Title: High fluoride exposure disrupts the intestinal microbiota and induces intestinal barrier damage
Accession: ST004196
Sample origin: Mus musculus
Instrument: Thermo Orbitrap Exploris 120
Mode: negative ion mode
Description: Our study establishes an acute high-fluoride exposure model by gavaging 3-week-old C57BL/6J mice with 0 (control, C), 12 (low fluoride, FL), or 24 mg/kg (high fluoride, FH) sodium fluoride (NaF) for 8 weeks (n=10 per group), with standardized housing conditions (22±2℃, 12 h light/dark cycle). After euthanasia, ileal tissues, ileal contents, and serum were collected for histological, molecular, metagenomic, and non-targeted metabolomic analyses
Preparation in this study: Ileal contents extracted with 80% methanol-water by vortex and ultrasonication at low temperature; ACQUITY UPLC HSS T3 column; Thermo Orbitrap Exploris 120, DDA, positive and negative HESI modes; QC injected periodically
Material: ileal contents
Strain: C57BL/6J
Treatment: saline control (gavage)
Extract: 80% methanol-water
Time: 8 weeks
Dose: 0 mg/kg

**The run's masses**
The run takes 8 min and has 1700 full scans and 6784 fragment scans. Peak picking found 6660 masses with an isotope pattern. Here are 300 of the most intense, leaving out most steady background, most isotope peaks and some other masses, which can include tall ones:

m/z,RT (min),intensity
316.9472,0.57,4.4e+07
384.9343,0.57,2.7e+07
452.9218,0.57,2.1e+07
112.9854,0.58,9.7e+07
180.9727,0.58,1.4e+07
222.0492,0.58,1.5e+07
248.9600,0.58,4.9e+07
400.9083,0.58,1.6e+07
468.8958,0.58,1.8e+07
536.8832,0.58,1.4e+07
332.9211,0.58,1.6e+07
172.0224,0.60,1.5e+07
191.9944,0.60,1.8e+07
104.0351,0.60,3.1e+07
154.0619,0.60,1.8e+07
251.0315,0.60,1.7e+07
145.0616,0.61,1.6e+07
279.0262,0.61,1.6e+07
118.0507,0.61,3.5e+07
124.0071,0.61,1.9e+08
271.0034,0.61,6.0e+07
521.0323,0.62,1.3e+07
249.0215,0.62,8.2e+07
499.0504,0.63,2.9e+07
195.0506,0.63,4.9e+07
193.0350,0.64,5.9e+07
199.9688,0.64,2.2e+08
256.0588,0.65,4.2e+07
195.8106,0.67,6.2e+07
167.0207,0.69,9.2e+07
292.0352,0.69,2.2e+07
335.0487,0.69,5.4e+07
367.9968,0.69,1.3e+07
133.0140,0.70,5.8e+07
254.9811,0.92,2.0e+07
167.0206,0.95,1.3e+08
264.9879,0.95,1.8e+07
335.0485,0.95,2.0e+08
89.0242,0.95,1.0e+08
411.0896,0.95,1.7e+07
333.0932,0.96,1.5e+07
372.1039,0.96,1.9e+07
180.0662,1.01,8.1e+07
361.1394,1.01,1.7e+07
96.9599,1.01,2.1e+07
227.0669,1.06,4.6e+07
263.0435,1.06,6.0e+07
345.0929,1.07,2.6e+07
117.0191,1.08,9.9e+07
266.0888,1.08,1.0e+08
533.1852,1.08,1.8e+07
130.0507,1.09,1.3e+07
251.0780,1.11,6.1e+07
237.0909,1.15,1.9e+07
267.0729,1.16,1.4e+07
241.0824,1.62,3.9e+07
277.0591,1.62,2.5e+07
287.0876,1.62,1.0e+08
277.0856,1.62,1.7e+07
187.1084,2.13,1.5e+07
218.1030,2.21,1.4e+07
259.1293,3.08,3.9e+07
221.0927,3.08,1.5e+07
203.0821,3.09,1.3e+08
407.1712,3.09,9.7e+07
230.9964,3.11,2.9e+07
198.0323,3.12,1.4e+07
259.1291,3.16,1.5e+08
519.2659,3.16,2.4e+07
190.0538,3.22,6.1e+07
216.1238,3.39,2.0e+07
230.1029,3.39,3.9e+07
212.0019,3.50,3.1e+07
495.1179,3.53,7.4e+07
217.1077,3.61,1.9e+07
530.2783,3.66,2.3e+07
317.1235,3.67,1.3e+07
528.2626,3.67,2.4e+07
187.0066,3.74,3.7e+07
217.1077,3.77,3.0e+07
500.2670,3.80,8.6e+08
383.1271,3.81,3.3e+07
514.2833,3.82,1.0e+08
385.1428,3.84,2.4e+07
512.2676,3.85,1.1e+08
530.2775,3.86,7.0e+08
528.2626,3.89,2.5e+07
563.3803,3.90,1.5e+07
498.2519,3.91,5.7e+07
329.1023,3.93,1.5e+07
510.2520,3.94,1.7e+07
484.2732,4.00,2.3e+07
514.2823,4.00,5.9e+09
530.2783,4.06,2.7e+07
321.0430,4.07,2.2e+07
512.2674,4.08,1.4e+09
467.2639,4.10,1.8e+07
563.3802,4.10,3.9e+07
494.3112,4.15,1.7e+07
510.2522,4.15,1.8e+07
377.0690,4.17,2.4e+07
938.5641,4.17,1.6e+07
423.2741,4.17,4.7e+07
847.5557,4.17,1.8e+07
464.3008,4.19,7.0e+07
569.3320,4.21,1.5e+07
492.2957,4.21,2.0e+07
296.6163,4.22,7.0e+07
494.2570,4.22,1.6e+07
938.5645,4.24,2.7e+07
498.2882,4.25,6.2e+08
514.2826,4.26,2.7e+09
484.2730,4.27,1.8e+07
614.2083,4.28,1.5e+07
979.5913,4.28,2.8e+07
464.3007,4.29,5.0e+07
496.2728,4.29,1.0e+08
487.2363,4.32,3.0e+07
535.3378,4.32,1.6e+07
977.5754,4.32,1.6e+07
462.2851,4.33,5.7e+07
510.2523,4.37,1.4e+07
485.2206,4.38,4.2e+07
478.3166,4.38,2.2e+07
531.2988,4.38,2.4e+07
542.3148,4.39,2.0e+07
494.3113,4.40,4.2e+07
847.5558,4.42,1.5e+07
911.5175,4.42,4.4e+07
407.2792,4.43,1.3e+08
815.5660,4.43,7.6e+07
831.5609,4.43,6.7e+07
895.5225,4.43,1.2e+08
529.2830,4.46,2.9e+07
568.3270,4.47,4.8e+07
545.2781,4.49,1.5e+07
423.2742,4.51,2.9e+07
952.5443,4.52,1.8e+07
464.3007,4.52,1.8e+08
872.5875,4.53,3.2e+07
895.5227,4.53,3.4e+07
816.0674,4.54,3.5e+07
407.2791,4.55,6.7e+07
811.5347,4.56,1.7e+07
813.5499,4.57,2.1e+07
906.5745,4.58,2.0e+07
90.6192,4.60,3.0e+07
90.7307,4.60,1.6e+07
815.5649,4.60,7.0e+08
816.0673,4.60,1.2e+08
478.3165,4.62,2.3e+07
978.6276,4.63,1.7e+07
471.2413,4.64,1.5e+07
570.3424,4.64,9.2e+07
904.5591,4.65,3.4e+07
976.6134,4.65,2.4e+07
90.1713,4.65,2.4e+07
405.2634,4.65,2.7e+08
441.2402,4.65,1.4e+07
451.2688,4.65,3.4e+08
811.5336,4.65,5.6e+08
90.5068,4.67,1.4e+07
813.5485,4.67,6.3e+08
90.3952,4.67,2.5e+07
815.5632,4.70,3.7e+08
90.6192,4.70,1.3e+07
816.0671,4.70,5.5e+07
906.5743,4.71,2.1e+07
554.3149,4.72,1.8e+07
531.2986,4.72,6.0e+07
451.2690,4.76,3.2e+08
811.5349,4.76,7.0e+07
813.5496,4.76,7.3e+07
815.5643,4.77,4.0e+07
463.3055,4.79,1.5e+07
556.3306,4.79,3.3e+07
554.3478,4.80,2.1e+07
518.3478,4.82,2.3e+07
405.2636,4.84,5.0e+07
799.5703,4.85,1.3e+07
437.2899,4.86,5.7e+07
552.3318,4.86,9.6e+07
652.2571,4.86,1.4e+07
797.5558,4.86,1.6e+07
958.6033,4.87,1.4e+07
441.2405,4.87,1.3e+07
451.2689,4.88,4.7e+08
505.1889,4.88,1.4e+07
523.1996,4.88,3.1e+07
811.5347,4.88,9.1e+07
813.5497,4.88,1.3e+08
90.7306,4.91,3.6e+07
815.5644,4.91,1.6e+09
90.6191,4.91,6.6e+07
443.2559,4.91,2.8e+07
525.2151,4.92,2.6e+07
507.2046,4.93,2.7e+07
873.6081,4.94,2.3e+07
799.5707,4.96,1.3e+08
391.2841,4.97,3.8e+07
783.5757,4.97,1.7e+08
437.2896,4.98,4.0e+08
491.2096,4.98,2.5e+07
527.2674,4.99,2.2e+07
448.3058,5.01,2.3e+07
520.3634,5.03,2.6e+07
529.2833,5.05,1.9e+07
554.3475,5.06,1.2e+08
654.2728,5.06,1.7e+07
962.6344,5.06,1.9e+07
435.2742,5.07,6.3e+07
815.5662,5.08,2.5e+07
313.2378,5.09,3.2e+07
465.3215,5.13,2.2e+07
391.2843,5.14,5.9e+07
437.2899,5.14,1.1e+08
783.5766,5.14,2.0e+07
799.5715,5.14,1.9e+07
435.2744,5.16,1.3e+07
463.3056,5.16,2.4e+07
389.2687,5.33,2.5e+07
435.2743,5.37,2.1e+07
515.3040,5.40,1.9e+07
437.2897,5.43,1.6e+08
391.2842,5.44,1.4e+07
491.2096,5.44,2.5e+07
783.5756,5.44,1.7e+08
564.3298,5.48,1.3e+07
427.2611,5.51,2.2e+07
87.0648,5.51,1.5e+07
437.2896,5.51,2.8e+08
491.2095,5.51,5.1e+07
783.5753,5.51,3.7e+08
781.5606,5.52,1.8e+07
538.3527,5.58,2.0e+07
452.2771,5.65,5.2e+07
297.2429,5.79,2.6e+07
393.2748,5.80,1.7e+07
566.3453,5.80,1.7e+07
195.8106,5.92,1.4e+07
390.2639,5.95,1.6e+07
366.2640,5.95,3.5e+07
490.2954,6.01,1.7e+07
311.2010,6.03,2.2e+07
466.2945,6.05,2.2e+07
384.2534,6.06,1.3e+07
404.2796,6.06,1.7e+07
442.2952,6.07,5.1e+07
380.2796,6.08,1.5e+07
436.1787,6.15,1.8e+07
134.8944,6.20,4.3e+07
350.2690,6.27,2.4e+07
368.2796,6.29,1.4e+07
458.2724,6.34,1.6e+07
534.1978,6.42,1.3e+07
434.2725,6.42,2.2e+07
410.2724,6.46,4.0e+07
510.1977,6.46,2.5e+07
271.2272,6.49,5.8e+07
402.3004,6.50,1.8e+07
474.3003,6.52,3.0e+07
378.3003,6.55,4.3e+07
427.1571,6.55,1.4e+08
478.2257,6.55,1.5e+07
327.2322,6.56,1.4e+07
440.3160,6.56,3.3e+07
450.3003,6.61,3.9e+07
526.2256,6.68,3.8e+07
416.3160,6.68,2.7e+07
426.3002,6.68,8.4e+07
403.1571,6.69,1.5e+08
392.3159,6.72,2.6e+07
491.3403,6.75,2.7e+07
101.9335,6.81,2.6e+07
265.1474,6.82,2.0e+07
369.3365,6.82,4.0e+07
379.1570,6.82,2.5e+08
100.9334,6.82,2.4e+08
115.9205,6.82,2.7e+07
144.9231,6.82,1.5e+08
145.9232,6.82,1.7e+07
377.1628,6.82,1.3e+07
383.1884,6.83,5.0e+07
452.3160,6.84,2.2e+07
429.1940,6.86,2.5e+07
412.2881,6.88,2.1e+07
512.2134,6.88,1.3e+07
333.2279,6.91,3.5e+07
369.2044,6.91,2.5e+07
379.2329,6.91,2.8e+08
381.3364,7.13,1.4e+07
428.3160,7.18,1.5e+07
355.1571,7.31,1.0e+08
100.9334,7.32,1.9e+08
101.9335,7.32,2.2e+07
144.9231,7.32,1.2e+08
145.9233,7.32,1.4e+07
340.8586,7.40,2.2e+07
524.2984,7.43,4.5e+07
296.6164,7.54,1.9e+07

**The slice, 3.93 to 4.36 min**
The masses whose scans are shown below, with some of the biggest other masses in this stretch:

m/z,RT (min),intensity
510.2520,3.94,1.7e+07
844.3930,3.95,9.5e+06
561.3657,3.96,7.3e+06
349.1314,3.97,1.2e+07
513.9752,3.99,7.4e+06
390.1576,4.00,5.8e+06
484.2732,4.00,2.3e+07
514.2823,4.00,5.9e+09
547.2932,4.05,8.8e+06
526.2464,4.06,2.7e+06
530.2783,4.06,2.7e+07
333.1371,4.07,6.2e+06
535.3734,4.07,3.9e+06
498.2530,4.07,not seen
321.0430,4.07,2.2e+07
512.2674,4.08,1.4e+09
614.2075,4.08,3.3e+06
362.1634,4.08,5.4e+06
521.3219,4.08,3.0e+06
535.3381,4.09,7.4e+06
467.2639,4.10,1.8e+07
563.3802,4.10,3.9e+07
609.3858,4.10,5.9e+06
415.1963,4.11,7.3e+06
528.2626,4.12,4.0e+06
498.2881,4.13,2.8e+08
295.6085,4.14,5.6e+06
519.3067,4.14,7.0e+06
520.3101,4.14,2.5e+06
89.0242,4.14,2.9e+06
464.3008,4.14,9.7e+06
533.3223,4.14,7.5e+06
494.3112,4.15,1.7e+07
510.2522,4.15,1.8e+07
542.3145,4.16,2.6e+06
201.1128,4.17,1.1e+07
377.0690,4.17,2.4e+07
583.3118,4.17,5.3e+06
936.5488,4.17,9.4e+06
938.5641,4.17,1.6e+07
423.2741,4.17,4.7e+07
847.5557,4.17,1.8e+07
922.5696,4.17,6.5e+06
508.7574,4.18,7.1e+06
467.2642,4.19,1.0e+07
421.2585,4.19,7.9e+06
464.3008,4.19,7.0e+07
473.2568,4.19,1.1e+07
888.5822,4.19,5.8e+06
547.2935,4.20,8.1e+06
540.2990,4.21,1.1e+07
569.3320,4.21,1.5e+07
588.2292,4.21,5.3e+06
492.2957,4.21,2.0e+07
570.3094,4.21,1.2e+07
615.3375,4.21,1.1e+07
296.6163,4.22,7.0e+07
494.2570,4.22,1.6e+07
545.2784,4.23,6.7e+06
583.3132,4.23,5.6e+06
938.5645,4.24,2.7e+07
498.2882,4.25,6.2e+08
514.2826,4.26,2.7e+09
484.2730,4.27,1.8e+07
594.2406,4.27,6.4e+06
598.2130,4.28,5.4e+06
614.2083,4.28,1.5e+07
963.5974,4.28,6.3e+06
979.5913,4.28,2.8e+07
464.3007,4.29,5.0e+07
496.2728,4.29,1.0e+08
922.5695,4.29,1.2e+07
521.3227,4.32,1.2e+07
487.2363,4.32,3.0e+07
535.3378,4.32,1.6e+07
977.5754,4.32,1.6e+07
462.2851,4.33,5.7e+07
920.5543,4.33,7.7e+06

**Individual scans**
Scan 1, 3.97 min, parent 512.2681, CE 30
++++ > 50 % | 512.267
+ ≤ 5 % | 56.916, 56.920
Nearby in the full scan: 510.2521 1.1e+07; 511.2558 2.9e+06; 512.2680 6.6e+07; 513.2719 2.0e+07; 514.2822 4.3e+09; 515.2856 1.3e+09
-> Tentative composition C26H42NO7S-. Another ion of the same compound would help confirm this.

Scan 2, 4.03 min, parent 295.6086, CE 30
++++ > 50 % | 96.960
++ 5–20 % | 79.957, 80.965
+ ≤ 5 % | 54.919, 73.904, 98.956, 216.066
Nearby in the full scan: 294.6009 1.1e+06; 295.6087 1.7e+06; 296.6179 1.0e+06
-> Likely inorganic or metal-containing ion. (p = 0.80)

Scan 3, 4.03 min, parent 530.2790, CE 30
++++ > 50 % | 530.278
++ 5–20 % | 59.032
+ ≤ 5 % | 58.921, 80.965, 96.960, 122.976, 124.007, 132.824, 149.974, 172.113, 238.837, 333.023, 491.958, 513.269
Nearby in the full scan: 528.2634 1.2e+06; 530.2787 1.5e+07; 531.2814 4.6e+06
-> Tentative composition C26H44NO8S-. This scan alone may not settle the call.

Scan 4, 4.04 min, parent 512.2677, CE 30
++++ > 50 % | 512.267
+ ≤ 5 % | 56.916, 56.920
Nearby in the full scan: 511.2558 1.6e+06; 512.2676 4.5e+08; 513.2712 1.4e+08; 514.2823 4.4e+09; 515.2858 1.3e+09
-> Tentative composition C26H42NO7S-. Another ion of the same compound would help confirm this.

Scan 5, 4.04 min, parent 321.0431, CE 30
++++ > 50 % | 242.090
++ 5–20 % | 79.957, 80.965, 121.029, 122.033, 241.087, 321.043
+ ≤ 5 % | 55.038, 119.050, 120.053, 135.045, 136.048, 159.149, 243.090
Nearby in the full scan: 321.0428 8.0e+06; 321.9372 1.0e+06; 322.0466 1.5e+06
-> Ion C15H13O6S-, likely [M-H]- of C15H14O6S; structure open. Some main peaks are unassigned, so the spectrum may be mixed.

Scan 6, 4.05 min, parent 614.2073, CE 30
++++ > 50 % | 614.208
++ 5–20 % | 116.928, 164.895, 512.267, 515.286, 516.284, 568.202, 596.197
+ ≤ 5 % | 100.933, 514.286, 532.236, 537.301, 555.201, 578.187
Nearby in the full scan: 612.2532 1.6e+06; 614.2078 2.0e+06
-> Tentative composition C26H41NNaO10S2-. Another ion of the same compound would help confirm this.

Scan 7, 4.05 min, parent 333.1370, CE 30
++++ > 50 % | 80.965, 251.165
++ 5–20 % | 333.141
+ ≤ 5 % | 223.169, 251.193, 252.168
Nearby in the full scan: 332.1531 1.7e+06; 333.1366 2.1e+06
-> Formula candidates: C15H25O6S- 0.78. Top candidate: [M-H]- of C15H26O6S. If C15H25O6S-: fragments: 251.165 C15H23O3-, 80.965 HO3S-. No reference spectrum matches.

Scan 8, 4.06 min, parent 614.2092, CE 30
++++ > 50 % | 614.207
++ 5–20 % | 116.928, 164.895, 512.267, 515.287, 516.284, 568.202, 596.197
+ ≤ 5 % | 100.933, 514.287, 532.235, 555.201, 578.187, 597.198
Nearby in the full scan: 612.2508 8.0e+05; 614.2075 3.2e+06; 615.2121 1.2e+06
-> Neutral losses: H2O to 596.197, 2 H2O to 578.187. Formula: undetermined. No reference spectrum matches.

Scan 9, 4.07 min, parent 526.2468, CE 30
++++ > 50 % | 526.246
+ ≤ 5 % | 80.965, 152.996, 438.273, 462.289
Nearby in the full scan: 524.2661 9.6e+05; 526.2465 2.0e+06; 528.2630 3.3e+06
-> Tentative composition C26H40NO8S-. Another ion of the same compound would help confirm this.

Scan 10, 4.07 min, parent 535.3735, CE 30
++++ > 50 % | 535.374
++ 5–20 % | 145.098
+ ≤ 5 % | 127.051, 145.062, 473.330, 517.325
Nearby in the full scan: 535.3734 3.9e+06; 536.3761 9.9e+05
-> [M-H]- of C30H52N2O6; probably Lys-CA, CC(CCC(=O)NC(CCCCN)C(=O)O)C1CCC2C3C(O)CC4CC(O)CCC4(C)C3CC(O)C12C or a near isomer. (p = 0.79). Class: Steroids and steroid derivatives.
Possible structures for C30H52N2O6 [M-H]- (probability): Lys-CA, CC(CCC(=O)NC(CCCCN)C(=O)O)C1CCC2C3C(O)CC4CC(O)CCC4(C)C3CC(O)C12C (0.12); CC(CCC(=O)NC(CCCCN)C(=O)O)C1C(O)CC2C3C(O)CC4CC(O)CCC4(C)C3CCC21C (in silico) (0.07); not listed (0.81)
Peak formulas, by exact mass: m/z 127.051 C5H7N2O2-; m/z 145.062 C5H9N2O3-; m/z 145.098 C6H13N2O2-; m/z 535.374 C30H51N2O6- precursor

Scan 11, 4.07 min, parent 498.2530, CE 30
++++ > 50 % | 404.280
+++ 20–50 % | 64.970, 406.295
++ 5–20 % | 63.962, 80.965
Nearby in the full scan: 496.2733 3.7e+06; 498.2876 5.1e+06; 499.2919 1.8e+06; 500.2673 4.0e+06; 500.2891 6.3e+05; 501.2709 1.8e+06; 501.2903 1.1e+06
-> Formula candidates: C25H40NO7S- 0.33. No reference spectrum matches.

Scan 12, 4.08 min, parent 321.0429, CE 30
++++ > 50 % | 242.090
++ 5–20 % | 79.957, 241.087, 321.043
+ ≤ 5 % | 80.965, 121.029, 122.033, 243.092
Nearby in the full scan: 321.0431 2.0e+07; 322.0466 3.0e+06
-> Ion C15H13O6S-, likely [M-H]- of C15H14O6S; structure open. Some main peaks are unassigned, so the spectrum may be mixed.

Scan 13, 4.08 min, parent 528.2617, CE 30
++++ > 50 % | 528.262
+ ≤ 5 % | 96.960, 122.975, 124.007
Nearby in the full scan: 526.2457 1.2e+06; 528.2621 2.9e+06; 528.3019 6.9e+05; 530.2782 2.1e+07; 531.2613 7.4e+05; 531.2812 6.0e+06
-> Ion C26H42NO8S-, likely [M-H]- of C26H43NO8S; structure open. (p = 0.76). Class: Steroids and steroid derivatives. This scan alone may not settle the call.
Possible structures for C26H43NO8S [M-H]- (probability): CC(C=CC(=O)NCCS(=O)(=O)O)C1CCC2C3C(O)C(O)C4CC(O)CCC4(C)C3CC(O)C12C (0.26); CC(CCC(=O)NCCS(=O)(=O)O)C1CCC2C3C(O)C(O)C4CC(=O)CCC4(C)C3CC(O)C12C (0.03); not listed (0.71)
Peak formulas, by exact mass: m/z 96.960 HO4S-; m/z 122.975 C2H3O4S-; m/z 124.007 C2H6NO3S-; m/z 528.262 C26H42NO8S- precursor

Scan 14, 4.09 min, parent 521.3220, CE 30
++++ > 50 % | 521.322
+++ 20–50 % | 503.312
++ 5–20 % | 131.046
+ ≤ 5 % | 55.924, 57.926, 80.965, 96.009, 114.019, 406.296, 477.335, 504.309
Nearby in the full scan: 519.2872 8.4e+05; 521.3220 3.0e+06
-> [M-H]- of C28H46N2O7; probably Asn-CA, CC(CCC(=O)NC(CC(N)=O)C(=O)O)C1CCC2C3C(O)CC4CC(O)CCC4(C)C3CC(O)C12C or a near isomer. (p = 0.80). Class: Steroids and steroid derivatives.
Peak formulas, by exact mass: m/z 114.019 C4H4NO3-; m/z 131.046 C4H7N2O3-; m/z 406.296 C24H40NO4-; m/z 503.312 C28H43N2O6- loss of H2O; m/z 521.322 C28H45N2O7- precursor

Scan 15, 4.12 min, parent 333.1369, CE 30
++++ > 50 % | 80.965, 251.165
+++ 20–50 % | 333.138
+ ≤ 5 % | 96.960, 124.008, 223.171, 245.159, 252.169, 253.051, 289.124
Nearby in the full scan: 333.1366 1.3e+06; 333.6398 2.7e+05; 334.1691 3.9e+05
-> Formula candidates: C15H25O6S- 0.50. Top candidate: [M-H]- of C15H26O6S. If C15H25O6S-: fragment formulas: 251.165 C15H23O3-, 80.965 HO3S-. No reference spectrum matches.

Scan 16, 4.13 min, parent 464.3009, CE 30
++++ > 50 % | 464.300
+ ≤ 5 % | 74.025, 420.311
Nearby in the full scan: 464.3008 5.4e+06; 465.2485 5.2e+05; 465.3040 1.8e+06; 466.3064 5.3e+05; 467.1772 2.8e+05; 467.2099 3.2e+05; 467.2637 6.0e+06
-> [M-H]- of C26H43NO6: glycocholic acid, CC(CCC(=O)NCC(=O)O)C1CCC2C3C(O)CC4CC(O)CCC4(C)C3CC(O)C12C, or an isomer much like it. (p = 0.95). Class: Steroids and steroid derivatives.
Possible structures for C26H43NO6 [M-H]- (probability): glycocholic acid, CC(CCC(=O)NCC(=O)O)C1CCC2C3C(O)CC4CC(O)CCC4(C)C3CC(O)C12C (0.36); glycohyocholic acid, CC(CCC(=O)NCC(=O)O)C1CCC2C3C(O)C(O)C4CC(O)CCC4(C)C3CCC12C (0.17); CC(CCC(=O)NCC(=O)O)C1CCC2C3CC(O)C4CC(O)CCC4(C)C3CC(O)C12C (0.11); CC(CCC(=O)NCC(=O)O)C1CCC2C3(O)CCC4CC(O)CCC4(C)C3CC(O)C12C (0.09); not listed (0.27)
Peak formulas, by exact mass: m/z 74.025 C2H4NO2-; m/z 420.311 C25H42NO4- loss of CO2; m/z 464.300 C26H42NO6- precursor

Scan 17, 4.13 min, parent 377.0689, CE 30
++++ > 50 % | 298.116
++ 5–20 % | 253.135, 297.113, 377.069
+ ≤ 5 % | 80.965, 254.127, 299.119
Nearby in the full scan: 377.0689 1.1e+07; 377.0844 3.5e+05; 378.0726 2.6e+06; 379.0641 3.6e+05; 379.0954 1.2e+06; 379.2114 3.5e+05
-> Ion formula C18H17O7S-; adduct and structure open. This scan alone may not settle the call. Some main peaks are unassigned, so the spectrum may be mixed.

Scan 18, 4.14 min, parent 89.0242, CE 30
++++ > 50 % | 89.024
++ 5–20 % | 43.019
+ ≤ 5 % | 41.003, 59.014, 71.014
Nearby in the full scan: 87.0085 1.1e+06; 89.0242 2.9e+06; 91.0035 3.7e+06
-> Ion formula C3H5O3-; adduct and structure open. May be an in-source fragment. (p = 1.00).
Peak formulas, by exact mass: m/z 41.003 C2HO- loss of CH4O2; m/z 43.019 C2H3O- loss of CH2O2; m/z 59.014 C2H3O2- loss of CH2O; m/z 71.014 C3H3O2- loss of H2O; m/z 89.024 C3H5O3- precursor

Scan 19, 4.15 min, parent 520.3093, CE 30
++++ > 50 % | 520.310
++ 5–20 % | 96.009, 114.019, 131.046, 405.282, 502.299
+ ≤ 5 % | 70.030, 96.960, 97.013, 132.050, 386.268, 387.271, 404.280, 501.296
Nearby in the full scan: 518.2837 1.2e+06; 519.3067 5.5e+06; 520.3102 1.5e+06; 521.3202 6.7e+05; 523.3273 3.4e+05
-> Ion C28H43N2O7-, likely [M-H]- of C28H44N2O7; structure open. (p = 0.88) Class: Steroids and steroid derivatives. What was isolated is the M+1 isotope of that ion.

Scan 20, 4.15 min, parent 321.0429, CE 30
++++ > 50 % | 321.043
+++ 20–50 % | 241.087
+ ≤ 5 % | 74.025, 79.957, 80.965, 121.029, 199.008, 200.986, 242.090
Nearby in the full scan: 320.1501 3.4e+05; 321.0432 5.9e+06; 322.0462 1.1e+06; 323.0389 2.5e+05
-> Ion C15H13O6S-, likely [M-H]- of C15H14O6S; structure open. (p = 0.99).
Possible structures for C15H14O6S [M-H]- (probability): O=S(=O)(O)Oc1ccc(C2COc3cc(O)ccc3C2)cc1 (0.44); O=S(=O)(O)Oc1ccc2c(c1)OCC(c1ccc(O)cc1)C2 (in silico) (0.03); not listed (0.53)
Peak formulas, by exact mass: m/z 80.965 HO3S-; m/z 121.029 C7H5O2-; m/z 241.087 C15H13O3- loss of SO3; m/z 321.043 C15H13O6S- precursor

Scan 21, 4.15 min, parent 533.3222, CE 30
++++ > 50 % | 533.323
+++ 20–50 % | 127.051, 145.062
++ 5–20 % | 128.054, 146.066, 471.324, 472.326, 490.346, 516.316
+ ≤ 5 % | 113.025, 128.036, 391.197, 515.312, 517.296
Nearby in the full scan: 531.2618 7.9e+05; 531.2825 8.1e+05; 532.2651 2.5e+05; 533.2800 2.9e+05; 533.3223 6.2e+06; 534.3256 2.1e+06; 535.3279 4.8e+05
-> Tentative composition C29H45N2O7-. Another ion of the same compound would help confirm this. (p = 0.72).
Peak formulas, by exact mass: m/z 113.025 C5H5O3-; m/z 127.051 C5H7N2O2-; m/z 128.036 C5H6NO3-; m/z 145.062 C5H9N2O3-; m/z 515.312 C29H43N2O6- loss of H2O; m/z 533.323 C29H45N2O7- precursor

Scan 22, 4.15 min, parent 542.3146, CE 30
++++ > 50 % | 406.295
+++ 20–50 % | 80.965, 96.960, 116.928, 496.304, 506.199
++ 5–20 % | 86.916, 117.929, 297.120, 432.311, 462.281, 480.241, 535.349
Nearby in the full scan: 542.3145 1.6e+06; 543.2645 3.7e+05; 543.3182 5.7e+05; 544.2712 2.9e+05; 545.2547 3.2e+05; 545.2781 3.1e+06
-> Ion formula C28H48NO7S-; adduct and structure open. (p = 0.95). Class: Steroids and steroid derivatives.
Peak formulas, by exact mass: m/z 80.965 HO3S-; m/z 96.960 HO4S-; m/z 406.295 C24H40NO4-; m/z 432.311 C26H42NO4-; m/z 462.281 C27H42O4S-•; m/z 480.241 C25H38NO6S-

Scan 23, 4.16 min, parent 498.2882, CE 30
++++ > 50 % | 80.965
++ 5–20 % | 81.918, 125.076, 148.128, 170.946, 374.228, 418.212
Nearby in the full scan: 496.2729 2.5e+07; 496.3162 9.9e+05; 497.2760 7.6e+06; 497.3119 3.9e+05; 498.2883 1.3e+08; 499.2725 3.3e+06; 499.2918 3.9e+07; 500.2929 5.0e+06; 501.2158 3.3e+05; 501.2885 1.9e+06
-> Tentative composition C26H44NO6S-. (p = 0.74).
Peak formulas, by exact mass: m/z 80.965 HO3S-; m/z 374.228 C23H34O2S-•

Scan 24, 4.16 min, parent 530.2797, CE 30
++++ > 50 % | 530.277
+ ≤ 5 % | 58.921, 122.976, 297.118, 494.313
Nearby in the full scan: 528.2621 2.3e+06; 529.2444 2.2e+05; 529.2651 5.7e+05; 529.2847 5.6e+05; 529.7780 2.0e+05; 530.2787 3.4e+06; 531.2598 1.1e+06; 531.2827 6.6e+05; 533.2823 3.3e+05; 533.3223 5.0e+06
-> Tentative composition C26H44NO8S-. This scan alone may not settle the call.

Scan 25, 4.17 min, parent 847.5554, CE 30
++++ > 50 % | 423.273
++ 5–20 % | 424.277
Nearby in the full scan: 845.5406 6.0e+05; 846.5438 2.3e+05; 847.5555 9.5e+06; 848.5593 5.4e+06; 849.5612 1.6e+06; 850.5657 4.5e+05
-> Tentative composition C48H79O12-.

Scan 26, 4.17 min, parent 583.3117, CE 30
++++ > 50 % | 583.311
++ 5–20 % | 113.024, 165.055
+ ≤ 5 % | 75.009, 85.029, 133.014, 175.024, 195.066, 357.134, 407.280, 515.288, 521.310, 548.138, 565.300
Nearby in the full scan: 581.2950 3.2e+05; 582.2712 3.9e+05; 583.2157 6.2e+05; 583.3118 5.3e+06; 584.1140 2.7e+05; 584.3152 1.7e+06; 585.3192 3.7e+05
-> Ion formula C30H47O11-; adduct and structure open. (p = 0.97).
Peak formulas, by exact mass: m/z 75.009 C2H3O3-; m/z 85.029 C4H5O2-; m/z 113.024 C5H5O3-; m/z 133.014 C4H5O5-; m/z 165.055 C9H9O3-; m/z 175.024 C6H7O6-; m/z 195.066 C10H11O4-; m/z 407.280 C24H39O5-; m/z 521.310 C29H45O8- loss of CH2O3; m/z 565.300 C30H45O10- loss of H2O; m/z 583.311 C30H47O11- precursor

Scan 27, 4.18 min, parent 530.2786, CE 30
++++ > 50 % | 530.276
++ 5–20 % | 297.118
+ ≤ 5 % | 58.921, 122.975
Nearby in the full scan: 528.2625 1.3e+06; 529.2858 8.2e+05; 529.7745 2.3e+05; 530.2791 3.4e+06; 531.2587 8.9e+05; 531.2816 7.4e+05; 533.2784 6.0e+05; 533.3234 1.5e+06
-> Tentative composition C26H44NO8S-. This scan alone may not settle the call.

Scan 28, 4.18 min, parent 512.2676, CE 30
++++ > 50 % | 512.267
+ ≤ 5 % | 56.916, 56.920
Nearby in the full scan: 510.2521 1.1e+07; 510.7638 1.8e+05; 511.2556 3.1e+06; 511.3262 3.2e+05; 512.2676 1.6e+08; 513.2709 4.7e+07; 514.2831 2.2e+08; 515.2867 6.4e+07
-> Tentative composition C26H42NO7S-. Another ion of the same compound would help confirm this.

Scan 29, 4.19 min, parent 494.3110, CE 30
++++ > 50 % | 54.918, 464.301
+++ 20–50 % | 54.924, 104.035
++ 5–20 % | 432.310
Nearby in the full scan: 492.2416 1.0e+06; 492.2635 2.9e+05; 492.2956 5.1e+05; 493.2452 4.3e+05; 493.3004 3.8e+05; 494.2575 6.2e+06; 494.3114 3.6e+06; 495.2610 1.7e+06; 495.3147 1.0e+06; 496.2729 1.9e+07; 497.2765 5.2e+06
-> Ion formula C27H44NO7-; adduct and structure open. The spectrum may be mixed.

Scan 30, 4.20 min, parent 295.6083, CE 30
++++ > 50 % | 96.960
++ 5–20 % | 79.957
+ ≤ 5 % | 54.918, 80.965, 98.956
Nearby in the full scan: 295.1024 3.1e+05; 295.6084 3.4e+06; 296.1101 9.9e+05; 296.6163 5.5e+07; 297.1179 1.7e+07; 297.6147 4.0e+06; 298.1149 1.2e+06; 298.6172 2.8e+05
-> Likely inorganic or metal-containing ion. (p = 0.80)

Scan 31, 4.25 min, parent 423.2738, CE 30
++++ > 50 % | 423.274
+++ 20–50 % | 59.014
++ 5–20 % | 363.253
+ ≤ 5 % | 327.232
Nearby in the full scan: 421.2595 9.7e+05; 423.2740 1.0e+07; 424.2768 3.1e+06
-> Ion formula C24H39O6-; adduct and structure open. (p = 1.00). Class: Steroids and steroid derivatives. May be an in-source fragment.
Peak formulas, by exact mass: m/z 59.014 C2H3O2-; m/z 327.232 C22H31O2-; m/z 363.253 C22H35O4- loss of C2H4O2; m/z 423.274 C24H39O6- precursor

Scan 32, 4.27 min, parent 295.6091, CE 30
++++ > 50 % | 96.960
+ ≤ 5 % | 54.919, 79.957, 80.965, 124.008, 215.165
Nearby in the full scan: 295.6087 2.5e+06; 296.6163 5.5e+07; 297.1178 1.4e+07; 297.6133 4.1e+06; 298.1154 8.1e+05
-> Likely inorganic or metal-containing ion. (p = 0.80)

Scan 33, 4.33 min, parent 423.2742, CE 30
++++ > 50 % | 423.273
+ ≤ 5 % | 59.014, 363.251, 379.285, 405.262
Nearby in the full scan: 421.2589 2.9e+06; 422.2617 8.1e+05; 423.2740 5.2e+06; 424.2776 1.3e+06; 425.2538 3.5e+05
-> Ion formula C24H39O6-; adduct and structure open. (p = 1.00).
Peak formulas, by exact mass: m/z 59.014 C2H3O2-; m/z 379.285 C23H39O4- loss of CO2; m/z 423.273 C24H39O6- precursor

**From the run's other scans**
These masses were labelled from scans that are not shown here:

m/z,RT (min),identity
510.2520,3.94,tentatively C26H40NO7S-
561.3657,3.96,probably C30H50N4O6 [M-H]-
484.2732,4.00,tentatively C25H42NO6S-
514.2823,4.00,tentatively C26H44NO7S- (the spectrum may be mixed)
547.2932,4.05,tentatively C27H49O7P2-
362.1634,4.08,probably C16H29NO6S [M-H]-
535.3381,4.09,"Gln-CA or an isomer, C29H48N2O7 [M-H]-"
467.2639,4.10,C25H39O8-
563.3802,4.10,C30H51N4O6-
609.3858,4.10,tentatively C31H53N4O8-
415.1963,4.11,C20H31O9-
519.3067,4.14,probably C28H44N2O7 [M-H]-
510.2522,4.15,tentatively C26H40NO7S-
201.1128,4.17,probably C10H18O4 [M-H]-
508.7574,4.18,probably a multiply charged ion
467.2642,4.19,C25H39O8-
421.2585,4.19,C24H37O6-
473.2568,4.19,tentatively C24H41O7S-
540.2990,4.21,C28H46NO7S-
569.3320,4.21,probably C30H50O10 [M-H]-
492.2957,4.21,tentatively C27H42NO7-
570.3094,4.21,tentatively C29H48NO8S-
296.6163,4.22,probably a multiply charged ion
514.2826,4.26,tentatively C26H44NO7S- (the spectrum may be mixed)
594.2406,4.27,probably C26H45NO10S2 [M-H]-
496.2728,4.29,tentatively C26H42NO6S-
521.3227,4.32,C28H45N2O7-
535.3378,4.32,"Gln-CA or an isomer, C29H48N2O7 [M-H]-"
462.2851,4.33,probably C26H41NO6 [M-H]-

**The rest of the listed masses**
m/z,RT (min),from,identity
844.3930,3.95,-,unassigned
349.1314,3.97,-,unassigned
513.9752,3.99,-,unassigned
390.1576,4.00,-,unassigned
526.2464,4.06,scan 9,tentatively C26H40NO8S-
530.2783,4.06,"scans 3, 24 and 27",tentatively C26H44NO8S-
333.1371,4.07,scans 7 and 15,unassigned
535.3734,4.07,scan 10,"likely Lys-CA or an isomer, C30H52N2O6 [M-H]-"
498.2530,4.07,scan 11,unassigned
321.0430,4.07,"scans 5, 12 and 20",probably C15H14O6S [M-H]- (the spectrum may be mixed)
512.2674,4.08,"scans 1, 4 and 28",tentatively C26H42NO7S-
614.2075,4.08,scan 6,tentatively C26H41NNaO10S2-
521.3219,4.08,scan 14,"likely Asn-CA or an isomer, C28H46N2O7 [M-H]-"
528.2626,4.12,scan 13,probably C26H43NO8S [M-H]-
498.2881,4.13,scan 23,tentatively C26H44NO6S-
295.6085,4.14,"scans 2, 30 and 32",probably an inorganic or metal-containing ion
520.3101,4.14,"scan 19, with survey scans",probably an isotope peak of 519.3067
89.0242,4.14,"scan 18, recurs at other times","C3H5O3- (perhaps background, or a peak's tail)"
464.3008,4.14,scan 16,"glycocholic acid or an isomer, C26H43NO6 [M-H]-"
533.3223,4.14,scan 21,tentatively C29H45N2O7-
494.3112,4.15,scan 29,probably C27H44NO7- (the spectrum may be mixed)
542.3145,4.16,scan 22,C28H48NO7S-
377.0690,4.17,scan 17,probably C18H17O7S- (the spectrum may be mixed)
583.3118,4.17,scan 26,C30H47O11-
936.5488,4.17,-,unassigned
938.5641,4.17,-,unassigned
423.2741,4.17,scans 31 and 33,C24H39O6-
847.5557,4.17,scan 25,tentatively C48H79O12-
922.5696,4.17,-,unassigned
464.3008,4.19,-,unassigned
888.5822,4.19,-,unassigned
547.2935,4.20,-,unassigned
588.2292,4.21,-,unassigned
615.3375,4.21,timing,probably [M+HCOO]- of the molecule that gives 569.3320 (C30H50O10)
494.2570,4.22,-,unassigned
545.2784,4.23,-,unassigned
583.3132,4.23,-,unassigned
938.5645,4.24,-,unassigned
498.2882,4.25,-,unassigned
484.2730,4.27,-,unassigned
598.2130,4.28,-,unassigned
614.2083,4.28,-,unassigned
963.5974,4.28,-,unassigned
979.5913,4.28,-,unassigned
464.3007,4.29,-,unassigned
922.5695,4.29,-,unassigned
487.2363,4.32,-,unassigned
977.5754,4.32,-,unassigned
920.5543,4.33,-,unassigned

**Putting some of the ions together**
- At 4.21 min, 2 masses probably come from one molecule, C30H50O10: 569.3320 [M-H]- and 615.3375 [M+HCOO]-.